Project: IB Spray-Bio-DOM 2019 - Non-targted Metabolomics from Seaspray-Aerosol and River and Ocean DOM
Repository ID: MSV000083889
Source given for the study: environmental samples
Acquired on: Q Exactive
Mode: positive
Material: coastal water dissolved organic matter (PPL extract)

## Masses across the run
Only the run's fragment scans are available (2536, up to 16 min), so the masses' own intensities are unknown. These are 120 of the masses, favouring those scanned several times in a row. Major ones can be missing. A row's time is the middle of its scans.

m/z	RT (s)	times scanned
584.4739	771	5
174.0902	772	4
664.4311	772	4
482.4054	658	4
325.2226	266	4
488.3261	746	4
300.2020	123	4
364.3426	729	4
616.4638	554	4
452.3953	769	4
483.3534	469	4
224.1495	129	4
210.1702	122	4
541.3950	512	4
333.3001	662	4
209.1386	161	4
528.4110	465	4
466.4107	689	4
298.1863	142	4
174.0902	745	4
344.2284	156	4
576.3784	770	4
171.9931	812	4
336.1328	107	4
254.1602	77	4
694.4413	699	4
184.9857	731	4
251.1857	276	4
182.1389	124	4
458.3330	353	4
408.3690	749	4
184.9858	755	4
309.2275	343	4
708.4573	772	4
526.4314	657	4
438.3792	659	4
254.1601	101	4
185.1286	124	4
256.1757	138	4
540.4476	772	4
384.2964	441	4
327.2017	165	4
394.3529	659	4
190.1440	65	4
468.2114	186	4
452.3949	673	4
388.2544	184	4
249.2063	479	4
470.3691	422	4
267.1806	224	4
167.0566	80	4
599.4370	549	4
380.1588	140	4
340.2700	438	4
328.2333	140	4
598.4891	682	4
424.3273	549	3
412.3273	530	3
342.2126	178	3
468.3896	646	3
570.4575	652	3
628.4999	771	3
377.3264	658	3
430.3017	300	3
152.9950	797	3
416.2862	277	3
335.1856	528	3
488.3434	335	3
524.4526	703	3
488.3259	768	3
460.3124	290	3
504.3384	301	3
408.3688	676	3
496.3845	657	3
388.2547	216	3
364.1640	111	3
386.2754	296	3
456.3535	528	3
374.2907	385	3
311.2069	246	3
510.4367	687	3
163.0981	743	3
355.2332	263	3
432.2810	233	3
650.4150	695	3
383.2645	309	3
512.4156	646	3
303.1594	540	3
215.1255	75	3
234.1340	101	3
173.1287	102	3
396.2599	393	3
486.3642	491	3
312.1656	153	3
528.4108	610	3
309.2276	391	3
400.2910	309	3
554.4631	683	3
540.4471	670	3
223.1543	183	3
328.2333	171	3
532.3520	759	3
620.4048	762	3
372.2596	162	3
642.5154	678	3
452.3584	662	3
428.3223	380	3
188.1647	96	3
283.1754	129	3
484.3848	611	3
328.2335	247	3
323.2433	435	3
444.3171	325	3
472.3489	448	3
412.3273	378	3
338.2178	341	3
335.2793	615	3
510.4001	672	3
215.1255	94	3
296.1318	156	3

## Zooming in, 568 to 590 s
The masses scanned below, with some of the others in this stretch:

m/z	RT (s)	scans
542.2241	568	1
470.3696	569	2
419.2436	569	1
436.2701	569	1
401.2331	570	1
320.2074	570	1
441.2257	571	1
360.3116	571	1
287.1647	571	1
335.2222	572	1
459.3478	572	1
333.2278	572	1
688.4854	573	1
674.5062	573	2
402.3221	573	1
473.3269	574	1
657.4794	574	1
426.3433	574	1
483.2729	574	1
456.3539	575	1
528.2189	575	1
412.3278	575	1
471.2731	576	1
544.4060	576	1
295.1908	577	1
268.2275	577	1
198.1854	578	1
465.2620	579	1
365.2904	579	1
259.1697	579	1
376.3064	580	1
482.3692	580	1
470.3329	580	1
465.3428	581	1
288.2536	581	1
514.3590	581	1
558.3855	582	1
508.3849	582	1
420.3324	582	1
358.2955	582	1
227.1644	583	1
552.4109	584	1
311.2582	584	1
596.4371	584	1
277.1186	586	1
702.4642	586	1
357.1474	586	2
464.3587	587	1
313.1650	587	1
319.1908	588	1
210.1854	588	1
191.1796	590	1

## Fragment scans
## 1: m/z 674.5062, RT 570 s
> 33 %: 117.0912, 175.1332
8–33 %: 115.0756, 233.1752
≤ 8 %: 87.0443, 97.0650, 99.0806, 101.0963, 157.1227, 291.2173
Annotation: Likely PPG (11), CC(O)COC(C)COC(C)COC(C)COC(C)COC(C)COC(C)COC(C)COC(C)COC(C)COC(C)CO (C33H68O12, [M+NH4]+). Class: Organooxygen compounds.
Ranked candidates for C33H68O12 [M+NH4]+: PPG (11), CC(O)COC(C)COC(C)COC(C)COC(C)COC(C)COC(C)COC(C)COC(C)COC(C)COC(C)CO 71%; not listed 29%
Fragment ions: 99.0806: C6H11O+; 101.0963: C6H13O+; 115.0756: C6H11O2+; 117.0912: C6H13O2+; 175.1332: C9H19O3+; 233.1752: C12H25O4+

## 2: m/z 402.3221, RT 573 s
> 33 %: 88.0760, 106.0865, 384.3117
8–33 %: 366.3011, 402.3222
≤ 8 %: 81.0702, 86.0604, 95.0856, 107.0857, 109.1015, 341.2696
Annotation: Tentatively the lipid FA 18:1;O2 amide of diethanolamine (C22H43NO5, [M+H]+).
Fragment ions: 81.0702: C6H9+; 88.0760: C4H10NO+; 106.0865: C4H12NO2+; 341.2696: C20H37O4+; 366.3011: C22H40NO3+; 384.3117: C22H42NO4+; 402.3222: precursor

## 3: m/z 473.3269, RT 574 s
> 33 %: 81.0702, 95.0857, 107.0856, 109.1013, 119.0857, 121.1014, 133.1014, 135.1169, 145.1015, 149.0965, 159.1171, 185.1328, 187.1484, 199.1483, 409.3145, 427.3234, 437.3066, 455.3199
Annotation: C29H45O5+; most likely C29H44O5 as [M+H]+. No structure assigned.
Fragment ions: 81.0702: C6H9+; 95.0857: C7H11+; 107.0856: C8H11+; 109.1013: C8H13+; 119.0857: C9H11+; 121.1014: C9H13+; 135.1169: C10H15+; 145.1015: C11H13+; 149.0965: C10H13O+; 159.1171: C12H15+; 185.1328: C14H17+; 187.1484: C14H19+; 199.1483: C15H19+; 437.3066: C29H41O3+

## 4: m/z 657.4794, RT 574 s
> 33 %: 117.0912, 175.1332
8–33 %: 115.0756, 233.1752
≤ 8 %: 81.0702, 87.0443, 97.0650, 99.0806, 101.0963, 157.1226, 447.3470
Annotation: Comes out with scan 1, and the two masses fit one molecule, C33H68O12, as [M+NH4]+ there and [M+H]+ here. Likely PPG (11), CC(O)COC(C)COC(C)COC(C)COC(C)COC(C)COC(C)COC(C)COC(C)COC(C)COC(C)CO (C33H68O12, [M+H]+). Class: Organooxygen compounds.
Ranked candidates for C33H68O12 [M+H]+: PPG (11), CC(O)COC(C)COC(C)COC(C)COC(C)COC(C)COC(C)COC(C)COC(C)COC(C)COC(C)CO 89%; not listed 11%
Fragment ions: 97.0650: C6H9O+; 99.0806: C6H11O+; 101.0963: C6H13O+; 115.0756: C6H11O2+; 117.0912: C6H13O2+; 157.1226: C9H17O2+; 175.1332: C9H19O3+; 233.1752: C12H25O4+

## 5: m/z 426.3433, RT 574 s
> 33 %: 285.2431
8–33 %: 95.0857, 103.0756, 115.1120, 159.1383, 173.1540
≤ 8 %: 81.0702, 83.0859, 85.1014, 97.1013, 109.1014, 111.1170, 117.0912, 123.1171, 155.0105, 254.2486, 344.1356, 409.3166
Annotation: C21H48NO7+; most likely C21H44O7 as [M+NH4]+. No structure assigned. Some main peaks are unassigned, so the spectrum may be mixed.

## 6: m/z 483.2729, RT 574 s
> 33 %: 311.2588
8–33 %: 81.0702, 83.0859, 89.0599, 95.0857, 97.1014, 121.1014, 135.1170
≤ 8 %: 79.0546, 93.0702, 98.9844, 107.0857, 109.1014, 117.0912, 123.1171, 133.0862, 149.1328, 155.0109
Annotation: C22H44O9P+; most likely C22H43O9P as [M+H]+. No structure assigned. Class: Glycerophospholipids.
Fragment ions: 81.0702: C6H9+; 83.0859: C6H11+; 89.0599: C4H9O2+; 93.0702: C7H9+; 95.0857: C7H11+; 97.1014: C7H13+; 107.0857: C8H11+; 109.1014: C8H13+; 117.0912: C6H13O2+; 121.1014: C9H13+; 135.1170: C10H15+; 311.2588: C19H35O3+

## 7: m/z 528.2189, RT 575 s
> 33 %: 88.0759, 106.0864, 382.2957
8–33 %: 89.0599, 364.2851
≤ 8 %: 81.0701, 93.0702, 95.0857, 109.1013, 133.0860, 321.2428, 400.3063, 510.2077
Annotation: By mass alone: 106.0864 C4H12NO2+, 89.0599 C4H9O2+, 88.0759 C4H10NO+.

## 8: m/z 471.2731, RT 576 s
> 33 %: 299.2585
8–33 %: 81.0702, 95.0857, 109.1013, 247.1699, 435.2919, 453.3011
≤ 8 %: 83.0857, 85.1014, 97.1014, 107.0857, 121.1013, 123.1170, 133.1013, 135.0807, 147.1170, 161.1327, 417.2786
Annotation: By mass alone: 161.1327 C12H17+, 147.1170 C11H15+, 135.0807 C9H11O+, 123.1170 C9H15+, 121.1013 C9H13+, 109.1013 C8H13+, 107.0857 C8H11+, 97.1014 C7H13+, 95.0857 C7H11+, 85.1014 C6H13+, 83.0857 C6H11+, 81.0702 C6H9+. Ranked ion formulas (unconfirmed): C21H44O9P+ 0.13.

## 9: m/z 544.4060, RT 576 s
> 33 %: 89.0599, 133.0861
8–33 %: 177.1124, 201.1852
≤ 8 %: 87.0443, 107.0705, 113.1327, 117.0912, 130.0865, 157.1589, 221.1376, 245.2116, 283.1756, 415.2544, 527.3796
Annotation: [M+NH4]+ of C26H54O10; best candidate, uncertain: CCCCCCCCOCCOCCOCCOCCOCCOCCOCCOCCOCCO. Class: Organooxygen compounds.
Ranked candidates for C26H54O10 [M+NH4]+: CCCCCCCCOCCOCCOCCOCCOCCOCCOCCOCCOCCO 65%; CCCCC(CC)COCCOCCOCCOCCOCCOCCOCCOCCOCCO 4%; not listed 31%
Fragment ions: 87.0443: C4H7O2+; 89.0599: C4H9O2+; 113.1327: C8H17+; 117.0912: C6H13O2+; 157.1589: C10H21O+; 177.1124: C8H17O4+; 201.1852: C12H25O2+; 245.2116: C14H29O3+; 527.3796: C26H55O10+

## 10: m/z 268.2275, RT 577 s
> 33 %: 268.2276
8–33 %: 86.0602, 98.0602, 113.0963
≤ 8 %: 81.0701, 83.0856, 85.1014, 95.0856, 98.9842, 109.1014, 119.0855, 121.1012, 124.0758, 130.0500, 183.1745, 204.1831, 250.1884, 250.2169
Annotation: The ion is C16H30NO2+.
Fragment ions: 81.0701: C6H9+; 83.0856: C6H11+; 85.1014: C6H13+; 86.0602: C4H8NO+; 95.0856: C7H11+; 98.0602: C5H8NO+; 109.1014: C8H13+; 113.0963: C7H13O+; 119.0855: C9H11+; 121.1012: C9H13+; 124.0758: C7H10NO+; 183.1745: C12H23O+; 250.2169: C16H28NO+; 268.2276: precursor

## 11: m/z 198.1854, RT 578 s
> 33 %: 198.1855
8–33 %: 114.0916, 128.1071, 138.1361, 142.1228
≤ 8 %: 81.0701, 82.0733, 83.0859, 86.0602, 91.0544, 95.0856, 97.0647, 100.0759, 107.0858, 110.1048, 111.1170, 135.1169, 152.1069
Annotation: Tentatively the lipid FA 10:1 amide of dimethylamine (C12H23NO, [M+H]+).
Fragment ions: 81.0701: C6H9+; 83.0859: C6H11+; 86.0602: C4H8NO+; 91.0544: C7H7+; 95.0856: C7H11+; 97.0647: C6H9O+; 100.0759: C5H10NO+; 107.0858: C8H11+; 111.1170: C8H15+; 114.0916: C6H12NO+; 128.1071: C7H14NO+; 135.1169: C10H15+; 142.1228: C8H16NO+; 198.1855: precursor

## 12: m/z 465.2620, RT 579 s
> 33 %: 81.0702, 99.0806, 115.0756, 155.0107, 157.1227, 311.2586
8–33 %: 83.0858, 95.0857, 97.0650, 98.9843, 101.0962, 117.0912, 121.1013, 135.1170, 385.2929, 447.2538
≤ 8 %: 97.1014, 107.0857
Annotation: Best ion formula, uncertain: C22H42O8P+. A better scan would help confirm this.
Fragment ions: 81.0702: C6H9+; 83.0858: C6H11+; 95.0857: C7H11+; 97.0650: C6H9O+; 97.1014: C7H13+; 98.9843: H4O4P+; 99.0806: C6H11O+; 101.0962: C6H13O+; 107.0857: C8H11+; 115.0756: C6H11O2+; 117.0912: C6H13O2+; 121.1013: C9H13+; 135.1170: C10H15+; 155.0107: C3H8O5P+; 157.1227: C9H17O2+; 311.2586: C19H35O3+

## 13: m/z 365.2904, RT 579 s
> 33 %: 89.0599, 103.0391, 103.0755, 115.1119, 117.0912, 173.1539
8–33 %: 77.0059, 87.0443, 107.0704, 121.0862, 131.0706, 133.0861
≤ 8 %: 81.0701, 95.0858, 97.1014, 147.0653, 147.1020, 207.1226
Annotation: C19H41O6+; most likely C19H40O6 as [M+H]+. No structure assigned.
Ranked candidates for C19H40O6 [M+H]+: 5,8,11,14-tetramethyl-4,7,10,13,16-pentaoxaicosan-2-ol, CCCCOCC(C)OCC(C)OCC(C)OCC(C)OCC(C)O 38%; 6-[2-(5,6-dihydroxyhexoxy)heptoxy]hexane-1,2-diol, CCCCCC(COCCCCC(O)CO)OCCCCC(O)CO 5%; CCCCOC(C)COC(C)COC(C)COC(C)COC(C)CO 5%; not listed 52%
Fragment ions: 81.0701: C6H9+; 87.0443: C4H7O2+; 89.0599: C4H9O2+; 95.0858: C7H11+; 97.1014: C7H13+; 103.0391: C4H7O3+; 103.0755: C5H11O2+; 107.0704: C4H11O3+; 115.1119: C7H15O+; 117.0912: C6H13O2+; 121.0862: C5H13O3+; 131.0706: C6H11O3+; 147.0653: C6H11O4+; 147.1020: C7H15O3+; 173.1539: C10H21O2+; 207.1226: C9H19O5+

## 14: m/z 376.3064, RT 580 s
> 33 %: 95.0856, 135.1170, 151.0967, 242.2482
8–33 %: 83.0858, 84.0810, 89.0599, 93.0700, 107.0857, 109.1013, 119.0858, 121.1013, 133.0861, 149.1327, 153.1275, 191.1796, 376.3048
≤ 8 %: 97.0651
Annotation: The ion is C20H42NO5+.
Fragment ions: 83.0858: C6H11+; 93.0700: C7H9+; 95.0856: C7H11+; 97.0651: C6H9O+; 107.0857: C8H11+; 109.1013: C8H13+; 119.0858: C9H11+; 121.1013: C9H13+; 135.1170: C10H15+; 149.1327: C11H17+; 151.0967: C6H15O4+; 153.1275: C10H17O+; 191.1796: C14H23+; 242.2482: C15H32NO+; 376.3048: precursor

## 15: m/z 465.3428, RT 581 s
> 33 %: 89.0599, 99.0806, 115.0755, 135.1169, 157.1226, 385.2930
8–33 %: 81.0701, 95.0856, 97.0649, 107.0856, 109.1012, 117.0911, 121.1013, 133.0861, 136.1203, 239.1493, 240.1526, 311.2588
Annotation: Best ion formula, uncertain: C24H49O8+.
Fragment ions: 81.0701: C6H9+; 89.0599: C4H9O2+; 95.0856: C7H11+; 97.0649: C6H9O+; 99.0806: C6H11O+; 107.0856: C8H11+; 109.1012: C8H13+; 115.0755: C6H11O2+; 117.0911: C6H13O2+; 121.1013: C9H13+; 135.1169: C10H15+; 157.1226: C9H17O2+; 239.1493: C10H23O6+

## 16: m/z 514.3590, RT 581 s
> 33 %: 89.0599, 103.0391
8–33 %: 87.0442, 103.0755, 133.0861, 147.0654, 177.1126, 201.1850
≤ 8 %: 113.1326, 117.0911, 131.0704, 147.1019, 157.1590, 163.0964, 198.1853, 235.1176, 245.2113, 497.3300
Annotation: [M+NH4]+ of C24H48O10; best candidate, uncertain: CCCCCCCCOCCOCCOCCOCCOCCOCCOCCOCC(=O)O. Class: Carboxylic acids and derivatives.
Ranked candidates for C24H48O10 [M+NH4]+: CCCCCCCCOCCOCCOCCOCCOCCOCCOCCOCC(=O)O 51%; not listed 49%
Fragment ions: 87.0442: C4H7O2+; 89.0599: C4H9O2+; 103.0391: C4H7O3+; 103.0755: C5H11O2+; 113.1326: C8H17+; 117.0911: C6H13O2+; 131.0704: C6H11O3+; 147.0654: C6H11O4+; 147.1019: C7H15O3+; 157.1590: C10H21O+; 177.1126: C8H17O4+; 198.1853: C12H24NO+; 201.1850: C12H25O2+; 235.1176: C10H19O6+; 245.2113: C14H29O3+

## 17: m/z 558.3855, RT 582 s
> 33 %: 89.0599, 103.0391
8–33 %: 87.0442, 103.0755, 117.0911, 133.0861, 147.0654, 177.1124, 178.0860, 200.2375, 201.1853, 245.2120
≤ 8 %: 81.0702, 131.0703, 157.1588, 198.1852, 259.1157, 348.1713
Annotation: C26H56NO11+; most likely C26H52O11 as [M+NH4]+. No structure assigned. Class: Carboxylic acids and derivatives.
Ranked candidates for C26H52O11 [M+NH4]+: CCCCCCCCOCCOCCOCCOCCOCCOCCOCCOCCOCC(=O)O 52%; not listed 48%
Fragment ions: 81.0702: C6H9+; 87.0442: C4H7O2+; 89.0599: C4H9O2+; 103.0391: C4H7O3+; 103.0755: C5H11O2+; 117.0911: C6H13O2+; 131.0703: C6H11O3+; 147.0654: C6H11O4+; 157.1588: C10H21O+; 177.1124: C8H17O4+; 178.0860: C10H12NO2+; 198.1852: C12H24NO+; 200.2375: C13H30N+; 201.1853: C12H25O2+; 245.2120: C14H29O3+

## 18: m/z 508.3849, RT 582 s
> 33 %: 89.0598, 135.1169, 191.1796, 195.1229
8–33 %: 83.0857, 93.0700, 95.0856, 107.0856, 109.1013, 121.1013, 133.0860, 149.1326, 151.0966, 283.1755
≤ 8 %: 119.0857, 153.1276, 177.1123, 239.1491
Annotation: C26H54NO8+; most likely C26H50O8 as [M+NH4]+. No structure assigned.
Fragment ions: 83.0857: C6H11+; 89.0598: C4H9O2+; 93.0700: C7H9+; 95.0856: C7H11+; 107.0856: C8H11+; 109.1013: C8H13+; 119.0857: C9H11+; 121.1013: C9H13+; 135.1169: C10H15+; 149.1326: C11H17+; 151.0966: C6H15O4+; 153.1276: C10H17O+; 177.1123: C8H17O4+; 191.1796: C14H23+; 195.1229: C8H19O5+; 283.1755: C12H27O7+

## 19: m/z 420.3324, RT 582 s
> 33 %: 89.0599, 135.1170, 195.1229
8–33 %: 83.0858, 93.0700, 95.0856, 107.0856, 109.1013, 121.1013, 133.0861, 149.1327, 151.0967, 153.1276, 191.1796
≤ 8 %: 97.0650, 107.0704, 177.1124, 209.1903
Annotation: C22H46NO6+; most likely C22H42O6 as [M+NH4]+. No structure assigned.
Fragment ions: 83.0858: C6H11+; 93.0700: C7H9+; 95.0856: C7H11+; 97.0650: C6H9O+; 107.0704: C4H11O3+; 107.0856: C8H11+; 109.1013: C8H13+; 121.1013: C9H13+; 135.1170: C10H15+; 149.1327: C11H17+; 151.0967: C6H15O4+; 153.1276: C10H17O+; 191.1796: C14H23+; 195.1229: C8H19O5+; 209.1903: C14H25O+

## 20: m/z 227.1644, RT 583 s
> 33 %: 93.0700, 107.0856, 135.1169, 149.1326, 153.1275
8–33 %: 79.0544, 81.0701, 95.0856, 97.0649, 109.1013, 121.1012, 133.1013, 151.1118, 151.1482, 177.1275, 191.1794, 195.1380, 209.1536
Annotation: [M+H]+ of C13H22O3; a weak lead is Methyl dihydrojasmonate, CCCCCC1C(=O)CCC1CC(=O)OC or something close to it.
Ranked candidates for C13H22O3 [M+H]+: Methyl dihydrojasmonate, CCCCCC1C(=O)CCC1CC(=O)OC 44%; not listed 56%
Fragment ions: 79.0544: C6H7+; 81.0701: C6H9+; 93.0700: C7H9+; 95.0856: C7H11+; 97.0649: C6H9O+; 107.0856: C8H11+; 109.1013: C8H13+; 121.1012: C9H13+; 135.1169: C10H15+; 149.1326: C11H17+; 151.1118: C10H15O+; 151.1482: C11H19+; 153.1275: C10H17O+; 177.1275: C12H17O+; 195.1380: C12H19O2+; 209.1536: C13H21O2+

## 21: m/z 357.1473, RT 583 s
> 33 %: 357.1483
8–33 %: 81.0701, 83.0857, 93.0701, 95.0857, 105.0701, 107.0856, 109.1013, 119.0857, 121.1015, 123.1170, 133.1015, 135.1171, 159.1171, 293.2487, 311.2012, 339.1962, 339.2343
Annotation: By mass alone: 159.1171 C12H15+, 135.1171 C10H15+, 123.1170 C9H15+, 121.1015 C9H13+, 119.0857 C9H11+, 109.1013 C8H13+, 107.0856 C8H11+, 105.0701 C8H9+, 95.0857 C7H11+, 93.0701 C7H9+, 83.0857 C6H11+, 81.0701 C6H9+.

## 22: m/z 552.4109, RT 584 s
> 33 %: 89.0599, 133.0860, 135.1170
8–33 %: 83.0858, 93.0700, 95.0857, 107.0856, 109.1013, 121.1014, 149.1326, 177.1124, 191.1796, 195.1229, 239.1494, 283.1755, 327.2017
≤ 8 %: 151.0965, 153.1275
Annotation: Best ion formula, uncertain: C28H58NO9+.
Fragment ions: 83.0858: C6H11+; 89.0599: C4H9O2+; 93.0700: C7H9+; 95.0857: C7H11+; 107.0856: C8H11+; 109.1013: C8H13+; 121.1014: C9H13+; 135.1170: C10H15+; 149.1326: C11H17+; 151.0965: C6H15O4+; 153.1275: C10H17O+; 177.1124: C8H17O4+; 191.1796: C14H23+; 195.1229: C8H19O5+; 239.1494: C10H23O6+; 283.1755: C12H27O7+; 327.2017: C14H31O8+

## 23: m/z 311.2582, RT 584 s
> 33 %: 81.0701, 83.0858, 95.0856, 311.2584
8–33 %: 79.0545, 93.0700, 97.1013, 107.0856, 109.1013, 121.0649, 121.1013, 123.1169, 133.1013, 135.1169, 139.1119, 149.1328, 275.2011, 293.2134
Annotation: The ion is C19H35O3+.
Fragment ions: 79.0545: C6H7+; 81.0701: C6H9+; 83.0858: C6H11+; 93.0700: C7H9+; 95.0856: C7H11+; 97.1013: C7H13+; 107.0856: C8H11+; 109.1013: C8H13+; 121.0649: C8H9O+; 121.1013: C9H13+; 123.1169: C9H15+; 135.1169: C10H15+; 139.1119: C9H15O+; 149.1328: C11H17+; 311.2584: precursor

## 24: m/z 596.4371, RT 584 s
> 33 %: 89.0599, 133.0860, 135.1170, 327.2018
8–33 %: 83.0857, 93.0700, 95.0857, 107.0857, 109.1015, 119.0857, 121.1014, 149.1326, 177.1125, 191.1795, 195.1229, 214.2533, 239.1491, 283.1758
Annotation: Best ion formula, uncertain: C30H62NO10+.
Fragment ions: 83.0857: C6H11+; 89.0599: C4H9O2+; 93.0700: C7H9+; 95.0857: C7H11+; 107.0857: C8H11+; 109.1015: C8H13+; 119.0857: C9H11+; 121.1014: C9H13+; 135.1170: C10H15+; 149.1326: C11H17+; 177.1125: C8H17O4+; 191.1795: C14H23+; 195.1229: C8H19O5+; 214.2533: C14H32N+; 239.1491: C10H23O6+; 283.1758: C12H27O7+; 327.2018: C14H31O8+

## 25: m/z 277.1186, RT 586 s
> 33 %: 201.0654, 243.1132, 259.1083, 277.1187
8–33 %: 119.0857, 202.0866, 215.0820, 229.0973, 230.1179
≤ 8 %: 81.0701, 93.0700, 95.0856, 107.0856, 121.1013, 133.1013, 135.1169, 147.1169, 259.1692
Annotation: C14H17N2O4+; most likely C14H16N2O4 as [M+H]+. No structure assigned. Class: Coumarins and derivatives.
Ranked candidates for C14H16N2O4 [M+H]+: 7-(diethylamino)-4-methyl-6-nitrochromen-2-one, CCN(CC)c1cc2oc(=O)cc(C)c2cc1[N+](=O)[O-] 18%; not listed 82%
Fragment ions: 81.0701: C6H9+; 93.0700: C7H9+; 95.0856: C7H11+; 107.0856: C8H11+; 119.0857: C9H11+; 121.1013: C9H13+; 135.1169: C10H15+; 147.1169: C11H15+; 201.0654: C11H9N2O2+; 202.0866: C12H12NO2+; 215.0820: C12H11N2O2+; 229.0973: C13H13N2O2+; 259.1083: C14H15N2O3+; 277.1187: precursor

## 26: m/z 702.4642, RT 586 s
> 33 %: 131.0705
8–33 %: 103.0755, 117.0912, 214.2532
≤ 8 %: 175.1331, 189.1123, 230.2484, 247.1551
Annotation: C33H68NO14+; most likely C33H64O14 as [M+NH4]+. No structure assigned. Class: Carboxylic acids and derivatives.
Fragment ions: 103.0755: C5H11O2+; 117.0912: C6H13O2+; 131.0705: C6H11O3+; 189.1123: C9H17O4+; 214.2532: C14H32N+; 230.2484: C14H32NO+

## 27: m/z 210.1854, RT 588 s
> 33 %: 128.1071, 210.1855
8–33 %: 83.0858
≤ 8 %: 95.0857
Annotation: The ion is C13H24NO+.
Fragment ions: 83.0858: C6H11+; 128.1071: C7H14NO+; 210.1855: precursor

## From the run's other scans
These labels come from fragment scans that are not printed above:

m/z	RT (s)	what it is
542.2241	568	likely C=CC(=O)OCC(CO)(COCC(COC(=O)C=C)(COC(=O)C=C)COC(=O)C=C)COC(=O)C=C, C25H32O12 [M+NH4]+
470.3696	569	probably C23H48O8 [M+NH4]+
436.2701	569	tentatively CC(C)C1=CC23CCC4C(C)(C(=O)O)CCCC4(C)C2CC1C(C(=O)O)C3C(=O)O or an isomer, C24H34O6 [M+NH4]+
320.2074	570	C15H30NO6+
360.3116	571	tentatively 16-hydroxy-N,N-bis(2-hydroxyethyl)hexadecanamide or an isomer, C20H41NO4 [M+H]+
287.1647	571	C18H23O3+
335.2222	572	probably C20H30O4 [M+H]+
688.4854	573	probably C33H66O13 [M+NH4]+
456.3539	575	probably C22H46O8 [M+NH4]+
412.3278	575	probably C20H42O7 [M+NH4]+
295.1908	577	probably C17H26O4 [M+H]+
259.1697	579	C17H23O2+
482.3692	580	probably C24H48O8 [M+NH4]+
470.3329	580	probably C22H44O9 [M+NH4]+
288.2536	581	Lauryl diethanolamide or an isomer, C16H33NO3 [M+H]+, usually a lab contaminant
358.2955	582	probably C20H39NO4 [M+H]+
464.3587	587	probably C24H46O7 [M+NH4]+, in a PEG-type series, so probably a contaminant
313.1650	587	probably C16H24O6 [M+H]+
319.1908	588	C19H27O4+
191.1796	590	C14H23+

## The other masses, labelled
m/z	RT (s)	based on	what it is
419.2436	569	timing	probably [M+H]+ of the molecule that gives 436.2701 (C24H34O6)
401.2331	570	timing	probably [M+H-H2O]+ of the molecule that gives 436.2701 (C24H34O6)
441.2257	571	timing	probably [M+Na]+ of the molecule that gives 436.2701 (C24H34O6)
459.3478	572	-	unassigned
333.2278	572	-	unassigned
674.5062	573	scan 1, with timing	probably [M+NH4]+ of the molecule that gives 657.4794 (likely PPG (11)), usually a lab contaminant
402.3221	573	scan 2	tentatively FA 18:1;O2 amide of diethanolamine, C22H43NO5 [M+H]+, usually a lab contaminant
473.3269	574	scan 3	probably C29H44O5 [M+H]+
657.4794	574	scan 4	likely PPG (11), C33H68O12 [M+H]+, usually a lab contaminant
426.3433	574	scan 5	probably C21H44O7 [M+NH4]+ (the spectrum may be mixed)
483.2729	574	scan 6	probably C22H43O9P [M+H]+
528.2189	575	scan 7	unassigned
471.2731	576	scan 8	unassigned
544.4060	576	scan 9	tentatively CCCCCCCCOCCOCCOCCOCCOCCOCCOCCOCCOCCO, C26H54O10 [M+NH4]+, usually a lab contaminant
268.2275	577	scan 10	C16H30NO2+
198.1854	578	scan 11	tentatively FA 10:1 amide of dimethylamine, C12H23NO [M+H]+, usually a lab contaminant
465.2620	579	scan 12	tentatively C22H42O8P+
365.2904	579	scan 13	probably C19H40O6 [M+H]+
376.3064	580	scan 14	C20H42NO5+, in a PEG-type series, so probably a contaminant
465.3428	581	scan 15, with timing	probably [M+H]+ of the molecule that gives 482.3692 (C24H48O8)
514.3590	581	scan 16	tentatively CCCCCCCCOCCOCCOCCOCCOCCOCCOCCOCC(=O)O, C24H48O10 [M+NH4]+, usually a lab contaminant
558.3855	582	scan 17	probably C26H52O11 [M+NH4]+
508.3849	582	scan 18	probably C26H50O8 [M+NH4]+, in a PEG-type series, so probably a contaminant
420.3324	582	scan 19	probably C22H42O6 [M+NH4]+, in a PEG-type series, so probably a contaminant
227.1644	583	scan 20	tentatively Methyl dihydrojasmonate or an isomer, C13H22O3 [M+H]+
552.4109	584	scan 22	tentatively C28H58NO9+, in a PEG-type series, so probably a contaminant
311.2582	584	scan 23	C19H35O3+
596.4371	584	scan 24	tentatively C30H62NO10+, in a PEG-type series, so probably a contaminant
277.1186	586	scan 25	probably C14H16N2O4 [M+H]+
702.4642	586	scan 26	probably C33H64O14 [M+NH4]+
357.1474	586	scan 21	unassigned
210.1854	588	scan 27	C13H24NO+

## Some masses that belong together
- At 569 s, 4 masses probably come from one molecule, tentatively CC(C)C1=CC23CCC4C(C)(C(=O)O)CCCC4(C)C2CC1C(C(=O)O)C3C(=O)O or an isomer (C24H34O6): 436.2701 [M+NH4]+, 419.2436 [M+H]+, 441.2257 [M+Na]+ and 401.2331 [M+H-H2O]+.
- At 574 s, 2 masses probably come from one molecule, likely PPG (11) (C33H68O12), usually a lab contaminant: 657.4794 [M+H]+ and 674.5062 [M+NH4]+.
- At 580 s, 2 masses probably come from one molecule, C24H48O8: 482.3692 [M+NH4]+ and 465.3428 [M+H]+.